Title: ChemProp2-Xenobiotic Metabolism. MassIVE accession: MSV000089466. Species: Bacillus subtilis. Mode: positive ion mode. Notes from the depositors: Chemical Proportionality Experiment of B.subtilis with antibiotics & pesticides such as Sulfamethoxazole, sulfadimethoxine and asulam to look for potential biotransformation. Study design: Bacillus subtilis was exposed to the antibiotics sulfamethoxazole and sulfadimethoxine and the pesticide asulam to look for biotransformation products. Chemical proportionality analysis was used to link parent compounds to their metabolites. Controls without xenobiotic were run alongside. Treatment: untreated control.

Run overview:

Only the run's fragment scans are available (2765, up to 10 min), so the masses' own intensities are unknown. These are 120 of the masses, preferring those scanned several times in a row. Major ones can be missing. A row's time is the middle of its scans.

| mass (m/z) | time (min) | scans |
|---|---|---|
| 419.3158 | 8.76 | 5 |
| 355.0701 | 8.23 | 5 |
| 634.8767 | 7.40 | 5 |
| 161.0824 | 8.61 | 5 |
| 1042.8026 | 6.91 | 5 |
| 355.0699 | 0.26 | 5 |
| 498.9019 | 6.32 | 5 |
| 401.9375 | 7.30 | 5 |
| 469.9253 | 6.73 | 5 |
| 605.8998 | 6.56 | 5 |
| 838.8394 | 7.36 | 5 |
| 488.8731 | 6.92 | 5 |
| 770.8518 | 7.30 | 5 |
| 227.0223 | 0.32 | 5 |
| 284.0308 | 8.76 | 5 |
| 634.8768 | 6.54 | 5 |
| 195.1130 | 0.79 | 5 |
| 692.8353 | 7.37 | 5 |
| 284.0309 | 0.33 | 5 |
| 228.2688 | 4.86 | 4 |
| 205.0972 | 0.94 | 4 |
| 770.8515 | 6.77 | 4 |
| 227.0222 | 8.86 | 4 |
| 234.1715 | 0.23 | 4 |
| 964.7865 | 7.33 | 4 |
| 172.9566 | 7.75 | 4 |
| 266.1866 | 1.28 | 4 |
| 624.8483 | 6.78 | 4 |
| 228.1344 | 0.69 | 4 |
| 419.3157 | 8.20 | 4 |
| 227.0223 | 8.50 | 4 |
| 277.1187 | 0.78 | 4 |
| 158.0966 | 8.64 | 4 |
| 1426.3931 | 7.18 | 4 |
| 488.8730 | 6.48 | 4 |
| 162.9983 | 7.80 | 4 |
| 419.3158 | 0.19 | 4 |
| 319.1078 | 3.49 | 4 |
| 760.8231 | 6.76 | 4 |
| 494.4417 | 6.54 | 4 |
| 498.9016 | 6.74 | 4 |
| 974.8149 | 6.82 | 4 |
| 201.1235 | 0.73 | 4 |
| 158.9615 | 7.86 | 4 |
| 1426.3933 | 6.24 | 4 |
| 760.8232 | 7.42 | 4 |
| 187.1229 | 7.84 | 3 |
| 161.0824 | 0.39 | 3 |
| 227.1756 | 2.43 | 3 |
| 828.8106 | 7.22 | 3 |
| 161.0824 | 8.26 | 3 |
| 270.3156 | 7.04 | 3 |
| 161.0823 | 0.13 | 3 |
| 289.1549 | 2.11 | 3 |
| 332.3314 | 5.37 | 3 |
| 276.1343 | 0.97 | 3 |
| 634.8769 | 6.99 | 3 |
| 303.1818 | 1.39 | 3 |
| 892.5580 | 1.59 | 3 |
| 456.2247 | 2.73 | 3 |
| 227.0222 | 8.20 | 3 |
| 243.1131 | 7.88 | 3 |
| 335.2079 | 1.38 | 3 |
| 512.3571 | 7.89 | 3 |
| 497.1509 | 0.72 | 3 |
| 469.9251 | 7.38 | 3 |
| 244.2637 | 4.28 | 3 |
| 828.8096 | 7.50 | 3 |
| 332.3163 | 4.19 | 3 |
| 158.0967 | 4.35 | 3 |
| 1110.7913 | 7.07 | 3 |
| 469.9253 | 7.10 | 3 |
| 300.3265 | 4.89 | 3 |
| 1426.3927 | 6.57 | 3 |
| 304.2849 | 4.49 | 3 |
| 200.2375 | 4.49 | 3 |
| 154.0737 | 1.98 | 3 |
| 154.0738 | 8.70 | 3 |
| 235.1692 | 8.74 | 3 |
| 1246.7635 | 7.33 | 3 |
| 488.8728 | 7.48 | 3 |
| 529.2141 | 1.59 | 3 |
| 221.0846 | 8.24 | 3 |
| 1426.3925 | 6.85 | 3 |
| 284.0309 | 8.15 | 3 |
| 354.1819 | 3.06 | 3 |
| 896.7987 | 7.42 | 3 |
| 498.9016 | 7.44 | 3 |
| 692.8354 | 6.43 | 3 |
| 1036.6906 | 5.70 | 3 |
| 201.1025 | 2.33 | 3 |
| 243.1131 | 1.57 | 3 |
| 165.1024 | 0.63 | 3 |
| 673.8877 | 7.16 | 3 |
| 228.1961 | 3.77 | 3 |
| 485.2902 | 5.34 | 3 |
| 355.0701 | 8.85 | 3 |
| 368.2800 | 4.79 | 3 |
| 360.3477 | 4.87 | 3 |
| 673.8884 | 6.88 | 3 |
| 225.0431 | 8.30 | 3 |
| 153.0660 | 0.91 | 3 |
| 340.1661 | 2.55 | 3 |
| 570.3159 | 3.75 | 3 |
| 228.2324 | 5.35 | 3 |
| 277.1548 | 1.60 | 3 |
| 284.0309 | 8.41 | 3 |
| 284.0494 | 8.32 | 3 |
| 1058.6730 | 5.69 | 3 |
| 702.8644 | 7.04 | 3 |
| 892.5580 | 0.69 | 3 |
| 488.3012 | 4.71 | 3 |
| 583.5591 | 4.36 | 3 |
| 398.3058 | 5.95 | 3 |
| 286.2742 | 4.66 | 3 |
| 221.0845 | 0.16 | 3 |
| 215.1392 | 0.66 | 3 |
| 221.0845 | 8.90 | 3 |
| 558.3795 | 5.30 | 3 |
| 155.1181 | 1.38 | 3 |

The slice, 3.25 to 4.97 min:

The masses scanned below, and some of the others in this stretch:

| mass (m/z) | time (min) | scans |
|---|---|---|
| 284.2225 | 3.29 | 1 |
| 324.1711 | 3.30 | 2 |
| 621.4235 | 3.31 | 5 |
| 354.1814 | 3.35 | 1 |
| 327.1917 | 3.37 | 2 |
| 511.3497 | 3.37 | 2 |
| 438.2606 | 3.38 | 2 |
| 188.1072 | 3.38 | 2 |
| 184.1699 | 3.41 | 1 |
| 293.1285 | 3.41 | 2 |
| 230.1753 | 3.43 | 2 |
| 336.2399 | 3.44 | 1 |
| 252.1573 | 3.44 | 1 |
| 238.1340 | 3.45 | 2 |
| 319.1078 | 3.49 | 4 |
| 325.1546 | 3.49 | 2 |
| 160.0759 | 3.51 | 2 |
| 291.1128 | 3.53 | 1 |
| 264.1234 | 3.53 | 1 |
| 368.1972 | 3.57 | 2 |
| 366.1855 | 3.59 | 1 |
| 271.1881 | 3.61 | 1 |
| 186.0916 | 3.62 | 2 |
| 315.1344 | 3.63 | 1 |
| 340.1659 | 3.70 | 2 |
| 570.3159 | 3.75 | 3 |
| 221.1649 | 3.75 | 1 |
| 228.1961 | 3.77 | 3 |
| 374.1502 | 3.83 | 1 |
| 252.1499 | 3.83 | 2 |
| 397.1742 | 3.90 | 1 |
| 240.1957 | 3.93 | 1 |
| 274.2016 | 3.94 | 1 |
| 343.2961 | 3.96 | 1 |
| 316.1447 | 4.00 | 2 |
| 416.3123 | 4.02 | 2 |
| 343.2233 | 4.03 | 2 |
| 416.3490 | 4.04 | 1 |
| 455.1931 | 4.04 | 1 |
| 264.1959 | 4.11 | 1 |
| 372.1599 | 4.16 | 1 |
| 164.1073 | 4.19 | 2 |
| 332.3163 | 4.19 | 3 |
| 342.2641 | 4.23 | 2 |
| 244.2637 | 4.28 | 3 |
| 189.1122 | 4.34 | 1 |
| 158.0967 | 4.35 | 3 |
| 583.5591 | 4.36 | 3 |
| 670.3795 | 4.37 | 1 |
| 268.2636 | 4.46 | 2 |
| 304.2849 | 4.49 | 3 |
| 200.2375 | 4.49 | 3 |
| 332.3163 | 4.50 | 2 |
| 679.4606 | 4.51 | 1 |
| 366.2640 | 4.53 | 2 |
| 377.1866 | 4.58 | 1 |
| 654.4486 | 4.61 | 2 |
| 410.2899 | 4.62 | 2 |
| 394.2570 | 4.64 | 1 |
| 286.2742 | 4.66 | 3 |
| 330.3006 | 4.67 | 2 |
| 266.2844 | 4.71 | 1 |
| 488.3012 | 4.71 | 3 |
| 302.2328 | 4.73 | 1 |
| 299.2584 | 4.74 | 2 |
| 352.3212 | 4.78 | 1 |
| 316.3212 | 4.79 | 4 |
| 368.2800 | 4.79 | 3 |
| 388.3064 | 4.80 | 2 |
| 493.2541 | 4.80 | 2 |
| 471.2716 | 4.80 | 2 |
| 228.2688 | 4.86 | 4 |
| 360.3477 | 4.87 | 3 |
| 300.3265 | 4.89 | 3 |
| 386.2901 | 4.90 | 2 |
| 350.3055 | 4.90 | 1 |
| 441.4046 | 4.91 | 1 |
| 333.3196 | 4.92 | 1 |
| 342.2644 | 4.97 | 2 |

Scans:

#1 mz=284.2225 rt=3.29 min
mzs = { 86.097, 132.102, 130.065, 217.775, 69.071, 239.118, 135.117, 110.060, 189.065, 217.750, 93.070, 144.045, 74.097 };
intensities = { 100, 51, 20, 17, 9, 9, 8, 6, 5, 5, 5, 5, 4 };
Composition C16H30NO3+; not identified further.
Fragment ions:
  m/z 69.071 C5H9+
  m/z 74.097 C4H12N+
  m/z 86.097 C5H12N+
  m/z 93.070 C7H9+
  m/z 110.060 C6H8NO+
  m/z 130.065 C9H8N+
  m/z 132.102 C6H14NO2+
  m/z 135.117 C10H15+

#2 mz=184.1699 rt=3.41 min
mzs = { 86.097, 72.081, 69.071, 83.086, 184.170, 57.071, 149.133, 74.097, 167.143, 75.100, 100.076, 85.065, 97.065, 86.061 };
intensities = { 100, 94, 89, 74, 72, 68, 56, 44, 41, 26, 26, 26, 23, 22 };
Composition C11H22NO+; not identified further.
Fragment ions:
  m/z 57.071 C4H9+
  m/z 69.071 C5H9+
  m/z 72.081 C4H10N+
  m/z 74.097 C4H12N+
  m/z 83.086 C6H11+
  m/z 85.065 C5H9O+
  m/z 86.061 C4H8NO+
  m/z 86.097 C5H12N+
  m/z 97.065 C6H9O+
  m/z 100.076 C5H10NO+
  m/z 149.133 C11H17+
  m/z 167.143 C11H19O+
  m/z 184.170 C11H22NO+ (precursor)
Candidates for C11H23NO2 [M+H-H2O]+, with the chance of each:
  3-hydroxyundecanamide, CCCCCCCCC(O)CC(N)=O: 0.23
  none of these: 0.77

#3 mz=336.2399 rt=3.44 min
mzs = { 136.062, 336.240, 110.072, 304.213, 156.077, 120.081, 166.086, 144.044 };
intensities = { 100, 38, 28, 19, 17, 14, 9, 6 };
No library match. Tentative formulas, best first: C17H30N5O2+ 0.51. Top candidate: [M+H]+ of C17H29N5O2. Under C17H30N5O2+: fragment formulas: 304.213 C16H26N5O+, 166.086 C9H12NO2+, 156.077 C6H10N3O2+, 144.044 C9H6NO+, 136.062 C5H6N5+, 120.081 C8H10N+, 110.072 C5H8N3+. Mass differences fit CH4O to 304.213.

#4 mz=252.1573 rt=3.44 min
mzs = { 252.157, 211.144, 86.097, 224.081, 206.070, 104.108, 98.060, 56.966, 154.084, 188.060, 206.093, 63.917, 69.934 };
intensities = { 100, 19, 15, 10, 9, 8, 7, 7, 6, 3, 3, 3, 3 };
Composition C12H23NNaO3+; not identified further. This ion alone may not settle the call.

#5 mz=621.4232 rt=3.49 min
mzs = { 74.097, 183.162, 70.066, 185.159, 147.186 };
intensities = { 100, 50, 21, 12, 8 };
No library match. No formula scored well. Fragments with one fitting formula: 74.097 C4H12N+, 70.066 C4H8N+.

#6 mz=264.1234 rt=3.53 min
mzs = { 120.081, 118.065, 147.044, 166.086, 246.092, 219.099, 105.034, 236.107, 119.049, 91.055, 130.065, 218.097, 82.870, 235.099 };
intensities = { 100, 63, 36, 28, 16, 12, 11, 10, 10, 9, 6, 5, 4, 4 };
Ion C14H18NO4+, likely [M+H]+ of C14H17NO4; structure open.
Fragment ions:
  m/z 91.055 C7H7+
  m/z 105.034 C7H5O+
  m/z 118.065 C8H8N+
  m/z 119.049 C8H7O+
  m/z 120.081 C8H10N+
  m/z 130.065 C9H8N+
  m/z 147.044 C9H7O2+
  m/z 166.086 C9H12NO2+
Candidates for C14H17NO4 [M+H]+, with the chance of each:
  2-(2-oxopentanoylamino)-3-phenylpropanoic acid, CCCC(=O)C(=O)NC(Cc1ccccc1)C(=O)O: 0.06
  CC(C)C(=O)C(=O)NC(Cc1ccccc1)C(=O)O (in silico): 0.05
  2-(4-oxopentanoylamino)-3-phenylpropanoic acid, CC(=O)CCC(=O)NC(Cc1ccccc1)C(=O)O: 0.04
  none of these: 0.85

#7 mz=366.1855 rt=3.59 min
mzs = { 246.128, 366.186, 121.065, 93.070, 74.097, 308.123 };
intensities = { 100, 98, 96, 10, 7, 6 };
Ion formula probably C26H24NO+.
Fragment ions:
  m/z 74.097 C4H12N+
  m/z 93.070 C7H9+
  m/z 121.065 C8H9O+
  m/z 246.128 C18H16N+
  m/z 366.186 C26H24NO+ (precursor)

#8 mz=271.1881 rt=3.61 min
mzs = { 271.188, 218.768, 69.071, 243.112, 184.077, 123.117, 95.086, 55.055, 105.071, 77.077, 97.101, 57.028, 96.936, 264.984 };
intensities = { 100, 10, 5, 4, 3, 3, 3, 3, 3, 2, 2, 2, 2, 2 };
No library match. No formula scored well.

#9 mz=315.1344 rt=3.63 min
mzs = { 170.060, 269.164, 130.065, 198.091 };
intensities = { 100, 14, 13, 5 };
Best formula C17H18N2O4 as [M+H]+; not identified further.
Fragment ions:
  m/z 130.065 C9H8N+
  m/z 170.060 C11H8NO+
  m/z 198.091 C13H12NO+

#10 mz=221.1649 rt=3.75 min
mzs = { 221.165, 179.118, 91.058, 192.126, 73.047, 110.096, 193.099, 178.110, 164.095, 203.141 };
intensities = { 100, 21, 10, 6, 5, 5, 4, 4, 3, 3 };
Ion C13H21N2O+, likely [M+H]+ of C13H20N2O; structure open.
Fragment ions:
  m/z 110.096 C7H12N+
  m/z 164.095 C9H12N2O+•
  m/z 178.110 C10H14N2O+•
  m/z 179.118 C10H15N2O+
  m/z 192.126 C11H16N2O+•
  m/z 221.165 C13H21N2O+ (precursor)
Candidates for C13H20N2O [M+H]+, with the chance of each:
  4-(4-propan-2-yl-1-piperazinyl)phenol, CC(C)N1CCN(c2ccc(O)cc2)CC1: 0.12
  none of these: 0.88

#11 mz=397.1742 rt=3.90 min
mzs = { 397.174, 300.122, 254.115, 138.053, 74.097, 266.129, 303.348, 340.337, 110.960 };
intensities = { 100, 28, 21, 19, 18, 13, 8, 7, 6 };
Ion C20H26N2NaO5+, likely [M+Na]+ of C20H26N2O5; structure open.
Fragment ions:
  m/z 74.097 C4H12N+
  m/z 138.053 C5H9NNaO2+
  m/z 254.115 C14H17NNaO2+
  m/z 266.129 C16H19NaO2+•
  m/z 300.122 C15H19NNaO4+
  m/z 397.174 C20H26N2NaO5+ (precursor)
Candidates for C20H26N2O5 [M+Na]+, with the chance of each:
  CC(C)CC(=O)C(=O)NC(Cc1ccccc1)C(=O)N1CCCC1C(=O)O (in silico): 0.07
  CCC(C)C(=O)C(=O)NC(Cc1ccccc1)C(=O)N1CCCC1C(=O)O (in silico): 0.06
  none of these: 0.87

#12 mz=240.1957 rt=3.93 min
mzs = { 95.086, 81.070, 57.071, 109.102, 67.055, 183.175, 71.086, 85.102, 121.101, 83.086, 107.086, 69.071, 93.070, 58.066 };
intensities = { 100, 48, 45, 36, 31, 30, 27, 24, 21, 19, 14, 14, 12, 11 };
Ion C14H26NO2+, likely [M+NH4]+ of C14H22O2; structure open.
Fragment ions:
  m/z 57.071 C4H9+
  m/z 67.055 C5H7+
  m/z 69.071 C5H9+
  m/z 71.086 C5H11+
  m/z 81.070 C6H9+
  m/z 83.086 C6H11+
  m/z 85.102 C6H13+
  m/z 93.070 C7H9+
  m/z 95.086 C7H11+
  m/z 107.086 C8H11+
  m/z 109.102 C8H13+
  m/z 121.101 C9H13+
  m/z 183.175 C12H23O+

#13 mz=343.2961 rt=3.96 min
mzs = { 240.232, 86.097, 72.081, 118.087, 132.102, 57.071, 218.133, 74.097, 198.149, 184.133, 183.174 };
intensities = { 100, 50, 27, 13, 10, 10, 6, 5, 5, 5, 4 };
Composition C19H39N2O3+; not identified further.
Fragment ions:
  m/z 57.071 C4H9+
  m/z 72.081 C4H10N+
  m/z 74.097 C4H12N+
  m/z 86.097 C5H12N+
  m/z 118.087 C5H12NO2+
  m/z 132.102 C6H14NO2+
  m/z 184.133 C10H18NO2+
  m/z 198.149 C11H20NO2+
  m/z 240.232 C15H30NO+

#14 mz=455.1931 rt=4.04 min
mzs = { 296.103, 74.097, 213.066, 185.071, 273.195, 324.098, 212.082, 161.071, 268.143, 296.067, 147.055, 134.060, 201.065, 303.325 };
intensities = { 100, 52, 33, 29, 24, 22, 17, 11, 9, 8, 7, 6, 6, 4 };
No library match. No formula scored well. Fragments with one fitting formula: 134.060 C8H8NO+, 74.097 C4H12N+.

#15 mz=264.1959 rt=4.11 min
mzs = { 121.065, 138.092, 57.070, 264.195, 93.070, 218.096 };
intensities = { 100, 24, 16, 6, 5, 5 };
Composition C16H26NO2+; not identified further.
Fragment ions:
  m/z 57.070 C4H9+
  m/z 93.070 C7H9+
  m/z 121.065 C8H9O+
  m/z 138.092 C8H12NO+
  m/z 264.195 C16H26NO2+ (precursor)

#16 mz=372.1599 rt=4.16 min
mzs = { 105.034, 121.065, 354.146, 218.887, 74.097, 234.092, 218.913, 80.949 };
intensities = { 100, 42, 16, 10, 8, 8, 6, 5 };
Composition C24H22NO3+; not identified further.
Fragment ions:
  m/z 74.097 C4H12N+
  m/z 105.034 C7H5O+
  m/z 121.065 C8H9O+
  m/z 234.092 C16H12NO+

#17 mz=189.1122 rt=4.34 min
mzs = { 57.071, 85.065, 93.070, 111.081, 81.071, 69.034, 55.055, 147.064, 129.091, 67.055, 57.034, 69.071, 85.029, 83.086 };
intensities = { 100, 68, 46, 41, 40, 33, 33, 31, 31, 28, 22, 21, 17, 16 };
Composition C9H17O4+; not identified further.
Fragment ions:
  m/z 55.055 C4H7+
  m/z 57.034 C3H5O+
  m/z 57.071 C4H9+
  m/z 67.055 C5H7+
  m/z 69.034 C4H5O+
  m/z 69.071 C5H9+
  m/z 81.071 C6H9+
  m/z 83.086 C6H11+
  m/z 85.029 C4H5O2+
  m/z 85.065 C5H9O+
  m/z 93.070 C7H9+
  m/z 111.081 C7H11O+
  m/z 129.091 C7H13O2+

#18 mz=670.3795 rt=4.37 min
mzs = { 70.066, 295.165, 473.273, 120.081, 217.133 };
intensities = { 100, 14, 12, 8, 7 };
Ion C35H52N5O8+, likely [M+H]+ of C35H51N5O8; structure open.
Fragment ions:
  m/z 70.066 C4H8N+
  m/z 120.081 C8H10N+
  m/z 217.133 C13H17N2O+
  m/z 295.165 C15H23N2O4+

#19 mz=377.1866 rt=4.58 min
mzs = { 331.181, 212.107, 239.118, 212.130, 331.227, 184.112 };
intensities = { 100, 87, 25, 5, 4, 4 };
Ion C23H25N2O3+, likely [M+H]+ of C23H24N2O3; structure open.
Fragment ions:
  m/z 184.112 C13H14N+
  m/z 212.107 C14H14NO+
  m/z 239.118 C15H15N2O+
  m/z 331.181 C22H23N2O+

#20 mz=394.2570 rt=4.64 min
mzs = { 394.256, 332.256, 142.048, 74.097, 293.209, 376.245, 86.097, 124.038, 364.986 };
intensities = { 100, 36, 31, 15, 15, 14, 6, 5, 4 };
Ion C20H37NNaO5+, likely [M+Na]+ of C20H37NO5; structure open.
Fragment ions:
  m/z 74.097 C4H12N+
  m/z 86.097 C5H12N+
  m/z 124.038 C4H7NNaO2+
  m/z 142.048 C4H9NNaO3+
  m/z 293.209 C16H30NaO3+
  m/z 332.256 C19H35NNaO2+
  m/z 394.256 C20H37NNaO5+ (precursor)

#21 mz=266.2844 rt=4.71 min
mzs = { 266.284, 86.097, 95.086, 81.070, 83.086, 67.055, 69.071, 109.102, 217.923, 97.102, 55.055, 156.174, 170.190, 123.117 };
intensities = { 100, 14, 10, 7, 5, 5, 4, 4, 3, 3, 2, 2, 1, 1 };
Composition C18H36N+; not identified further.
Fragment ions:
  m/z 55.055 C4H7+
  m/z 67.055 C5H7+
  m/z 69.071 C5H9+
  m/z 81.070 C6H9+
  m/z 83.086 C6H11+
  m/z 86.097 C5H12N+
  m/z 95.086 C7H11+
  m/z 97.102 C7H13+
  m/z 109.102 C8H13+
  m/z 123.117 C9H15+
  m/z 156.174 C10H22N+
  m/z 170.190 C11H24N+
  m/z 266.284 C18H36N+ (precursor)

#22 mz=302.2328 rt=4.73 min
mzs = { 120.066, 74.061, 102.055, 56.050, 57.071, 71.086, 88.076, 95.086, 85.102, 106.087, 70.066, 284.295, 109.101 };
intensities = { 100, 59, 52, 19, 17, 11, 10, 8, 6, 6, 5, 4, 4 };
Ion C16H32NO4+, likely [M+H]+ of C16H31NO4; structure open. Likely class: Carboxylic acids and derivatives.
Fragment ions:
  m/z 56.050 C3H6N+
  m/z 57.071 C4H9+
  m/z 70.066 C4H8N+
  m/z 71.086 C5H11+
  m/z 74.061 C3H8NO+
  m/z 85.102 C6H13+
  m/z 88.076 C4H10NO+
  m/z 95.086 C7H11+
  m/z 102.055 C4H8NO2+
  m/z 106.087 C4H12NO2+
  m/z 109.101 C8H13+
  m/z 120.066 C4H10NO3+
Candidates for C16H31NO4 [M+H]+, with the chance of each:
  2-[dodecanoyl(2-hydroxyethyl)amino]acetic acid, CCCCCCCCCCCC(=O)N(CCO)CC(=O)O: 0.39
  Thr-C12:0, CCCCCCCCCCCC(=O)NC(C(=O)O)C(C)O: 0.09
  none of these: 0.52

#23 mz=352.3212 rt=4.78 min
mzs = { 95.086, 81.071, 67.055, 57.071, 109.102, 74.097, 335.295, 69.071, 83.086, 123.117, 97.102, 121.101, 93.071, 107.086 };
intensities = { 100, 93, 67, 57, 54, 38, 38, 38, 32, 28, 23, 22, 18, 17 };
Composition C22H42NO2+; not identified further.
Fragment ions:
  m/z 57.071 C4H9+
  m/z 67.055 C5H7+
  m/z 69.071 C5H9+
  m/z 81.071 C6H9+
  m/z 83.086 C6H11+
  m/z 93.071 C7H9+
  m/z 95.086 C7H11+
  m/z 97.102 C7H13+
  m/z 107.086 C8H11+
  m/z 109.102 C8H13+
  m/z 121.101 C9H13+
  m/z 123.117 C9H15+
  m/z 335.295 C22H39O2+

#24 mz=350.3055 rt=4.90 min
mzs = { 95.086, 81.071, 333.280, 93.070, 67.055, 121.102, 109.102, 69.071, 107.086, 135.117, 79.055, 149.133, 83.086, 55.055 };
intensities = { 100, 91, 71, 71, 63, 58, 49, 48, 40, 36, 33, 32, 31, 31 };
Level 3: related to the [M+H]+ ion of rosiptor, C=C1CCC2C(CN)C(C3(C)CCC(O)CC3CO)CCC12C, with +C2H4 (+28.0313 Da). Formula C22H39NO2, [M+H]+. The scaffold is a hypothesis.
Fragment ions:
  m/z 55.055 C4H7+
  m/z 67.055 C5H7+
  m/z 69.071 C5H9+
  m/z 79.055 C6H7+
  m/z 81.071 C6H9+
  m/z 83.086 C6H11+
  m/z 93.070 C7H9+
  m/z 95.086 C7H11+
  m/z 107.086 C8H11+
  m/z 109.102 C8H13+
  m/z 121.102 C9H13+
  m/z 135.117 C10H15+
  m/z 149.133 C11H17+

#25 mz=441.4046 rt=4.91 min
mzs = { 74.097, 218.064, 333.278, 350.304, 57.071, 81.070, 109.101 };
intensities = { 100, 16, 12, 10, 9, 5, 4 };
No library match. Tentative formulas, best first: C26H53N2O3+ 0.28. Fragments with one fitting formula: 74.097 C4H12N+.

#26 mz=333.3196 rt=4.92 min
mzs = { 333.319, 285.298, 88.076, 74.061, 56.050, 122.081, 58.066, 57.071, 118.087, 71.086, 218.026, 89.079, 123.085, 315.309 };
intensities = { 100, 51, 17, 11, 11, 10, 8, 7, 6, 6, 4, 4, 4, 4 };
Ion formula probably C19H42NO3+. What was isolated is the M+1 isotope of that ion.

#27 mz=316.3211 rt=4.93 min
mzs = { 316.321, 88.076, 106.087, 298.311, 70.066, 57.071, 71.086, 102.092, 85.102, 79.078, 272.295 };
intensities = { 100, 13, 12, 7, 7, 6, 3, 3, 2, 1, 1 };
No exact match. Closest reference: Lauryldiethanolamine, CCCCCCCCCCCCN(CCO)CCO ([M+H]+ 274.2741), shifted by +42.0470 (+C3H6). So [M+H]+ of C19H41NO2. Probably C3H6 more (longer chain); the site is not known. The scaffold is a hypothesis.
Fragment ions:
  m/z 57.071 C4H9+
  m/z 70.066 C4H8N+
  m/z 71.086 C5H11+
  m/z 85.102 C6H13+
  m/z 88.076 C4H10NO+
  m/z 102.092 C5H12NO+
  m/z 106.087 C4H12NO2+
  m/z 272.295 C17H38NO+
  m/z 298.311 C19H40NO+
  m/z 316.321 C19H42NO2+ (precursor)

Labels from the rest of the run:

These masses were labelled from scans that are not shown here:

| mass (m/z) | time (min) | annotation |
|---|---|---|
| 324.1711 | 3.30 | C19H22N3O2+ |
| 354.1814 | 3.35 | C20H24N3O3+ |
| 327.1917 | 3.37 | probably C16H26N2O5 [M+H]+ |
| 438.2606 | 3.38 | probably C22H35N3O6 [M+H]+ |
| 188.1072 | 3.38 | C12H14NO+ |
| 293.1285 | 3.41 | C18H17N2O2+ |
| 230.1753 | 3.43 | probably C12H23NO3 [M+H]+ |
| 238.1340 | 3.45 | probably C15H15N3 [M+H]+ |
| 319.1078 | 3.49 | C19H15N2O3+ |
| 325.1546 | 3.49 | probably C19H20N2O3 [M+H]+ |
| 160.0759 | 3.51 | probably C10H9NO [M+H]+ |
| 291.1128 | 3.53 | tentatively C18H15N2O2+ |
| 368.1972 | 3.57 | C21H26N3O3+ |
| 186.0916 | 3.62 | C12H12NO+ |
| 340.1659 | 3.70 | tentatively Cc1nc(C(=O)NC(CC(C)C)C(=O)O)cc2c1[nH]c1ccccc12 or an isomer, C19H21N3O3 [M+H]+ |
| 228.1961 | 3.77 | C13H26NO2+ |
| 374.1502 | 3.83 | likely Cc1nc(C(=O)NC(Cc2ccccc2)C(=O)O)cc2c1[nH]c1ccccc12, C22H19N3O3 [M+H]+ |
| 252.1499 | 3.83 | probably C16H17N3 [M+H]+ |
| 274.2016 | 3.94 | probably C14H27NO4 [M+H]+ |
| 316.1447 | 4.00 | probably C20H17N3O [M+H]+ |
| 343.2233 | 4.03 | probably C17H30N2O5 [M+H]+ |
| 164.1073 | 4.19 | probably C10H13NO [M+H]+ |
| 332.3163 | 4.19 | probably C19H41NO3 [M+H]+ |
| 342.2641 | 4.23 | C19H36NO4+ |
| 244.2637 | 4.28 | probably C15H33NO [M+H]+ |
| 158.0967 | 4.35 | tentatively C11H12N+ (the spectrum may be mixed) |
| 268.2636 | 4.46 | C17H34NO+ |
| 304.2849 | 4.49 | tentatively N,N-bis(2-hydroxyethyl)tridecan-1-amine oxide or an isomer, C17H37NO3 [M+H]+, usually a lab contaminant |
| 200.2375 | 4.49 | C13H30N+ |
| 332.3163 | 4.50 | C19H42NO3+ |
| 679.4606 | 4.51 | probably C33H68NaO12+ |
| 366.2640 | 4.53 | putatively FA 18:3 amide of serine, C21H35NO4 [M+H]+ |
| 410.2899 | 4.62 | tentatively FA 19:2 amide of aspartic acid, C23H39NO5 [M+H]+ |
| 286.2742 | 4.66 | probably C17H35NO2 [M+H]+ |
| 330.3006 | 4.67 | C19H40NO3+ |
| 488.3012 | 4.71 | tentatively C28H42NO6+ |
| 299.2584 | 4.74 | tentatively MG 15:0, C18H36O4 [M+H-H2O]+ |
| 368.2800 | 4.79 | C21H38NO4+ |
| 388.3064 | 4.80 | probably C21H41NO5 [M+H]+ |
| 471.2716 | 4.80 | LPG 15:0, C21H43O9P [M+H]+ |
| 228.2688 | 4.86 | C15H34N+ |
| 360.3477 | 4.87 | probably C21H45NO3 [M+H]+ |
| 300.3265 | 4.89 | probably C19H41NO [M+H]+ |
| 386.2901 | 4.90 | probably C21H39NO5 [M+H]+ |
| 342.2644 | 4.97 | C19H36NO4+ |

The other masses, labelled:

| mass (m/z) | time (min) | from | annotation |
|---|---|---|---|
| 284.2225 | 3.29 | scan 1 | C16H30NO3+ |
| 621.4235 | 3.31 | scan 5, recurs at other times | no label (perhaps background, or a peak's tail) |
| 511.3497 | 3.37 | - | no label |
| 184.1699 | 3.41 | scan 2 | C11H22NO+ |
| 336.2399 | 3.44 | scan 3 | no label |
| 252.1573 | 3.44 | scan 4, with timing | probably [M+Na]+ of the molecule that gives 230.1753 (C12H23NO3) |
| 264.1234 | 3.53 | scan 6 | probably C14H17NO4 [M+H]+ |
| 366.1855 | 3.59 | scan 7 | tentatively C26H24NO+ |
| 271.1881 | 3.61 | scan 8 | no label |
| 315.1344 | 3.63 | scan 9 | probably C17H18N2O4 [M+H]+ |
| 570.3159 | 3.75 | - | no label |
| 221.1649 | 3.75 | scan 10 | probably C13H20N2O [M+H]+ |
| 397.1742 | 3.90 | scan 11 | probably C20H26N2O5 [M+Na]+ |
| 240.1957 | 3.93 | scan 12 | probably C14H22O2 [M+NH4]+ |
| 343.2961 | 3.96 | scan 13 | C19H39N2O3+ |
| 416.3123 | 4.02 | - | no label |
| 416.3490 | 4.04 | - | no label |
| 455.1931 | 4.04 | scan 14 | no label |
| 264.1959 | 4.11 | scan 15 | C16H26NO2+ |
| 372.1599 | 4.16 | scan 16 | C24H22NO3+ |
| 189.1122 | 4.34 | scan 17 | C9H17O4+ |
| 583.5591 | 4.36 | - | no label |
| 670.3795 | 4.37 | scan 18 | probably C35H51N5O8 [M+H]+ |
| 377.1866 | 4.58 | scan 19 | probably C23H24N2O3 [M+H]+ |
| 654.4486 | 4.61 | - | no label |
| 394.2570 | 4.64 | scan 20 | probably C20H37NO5 [M+Na]+ |
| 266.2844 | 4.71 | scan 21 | C18H36N+ |
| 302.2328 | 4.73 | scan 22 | probably C16H31NO4 [M+H]+ |
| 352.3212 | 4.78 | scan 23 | C22H42NO2+ |
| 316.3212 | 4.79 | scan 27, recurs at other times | probably C19H41NO2 [M+H]+ (perhaps background, or a peak's tail) |
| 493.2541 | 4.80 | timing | probably [M+Na]+ of the molecule that gives 471.2716 (LPG 15:0) |
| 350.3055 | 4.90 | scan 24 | probably C22H39NO2 [M+H]+ |
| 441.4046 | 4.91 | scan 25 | no label |
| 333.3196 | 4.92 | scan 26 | perhaps an isotope peak of C19H42NO3+ |

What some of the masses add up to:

- At 3.43 min, 2 masses probably come from one molecule, C12H23NO3: 230.1753 [M+H]+ and 252.1573 [M+Na]+.
- At 4.80 min, 2 masses probably come from one molecule, LPG 15:0 (C21H43O9P): 471.2716 [M+H]+ and 493.2541 [M+Na]+.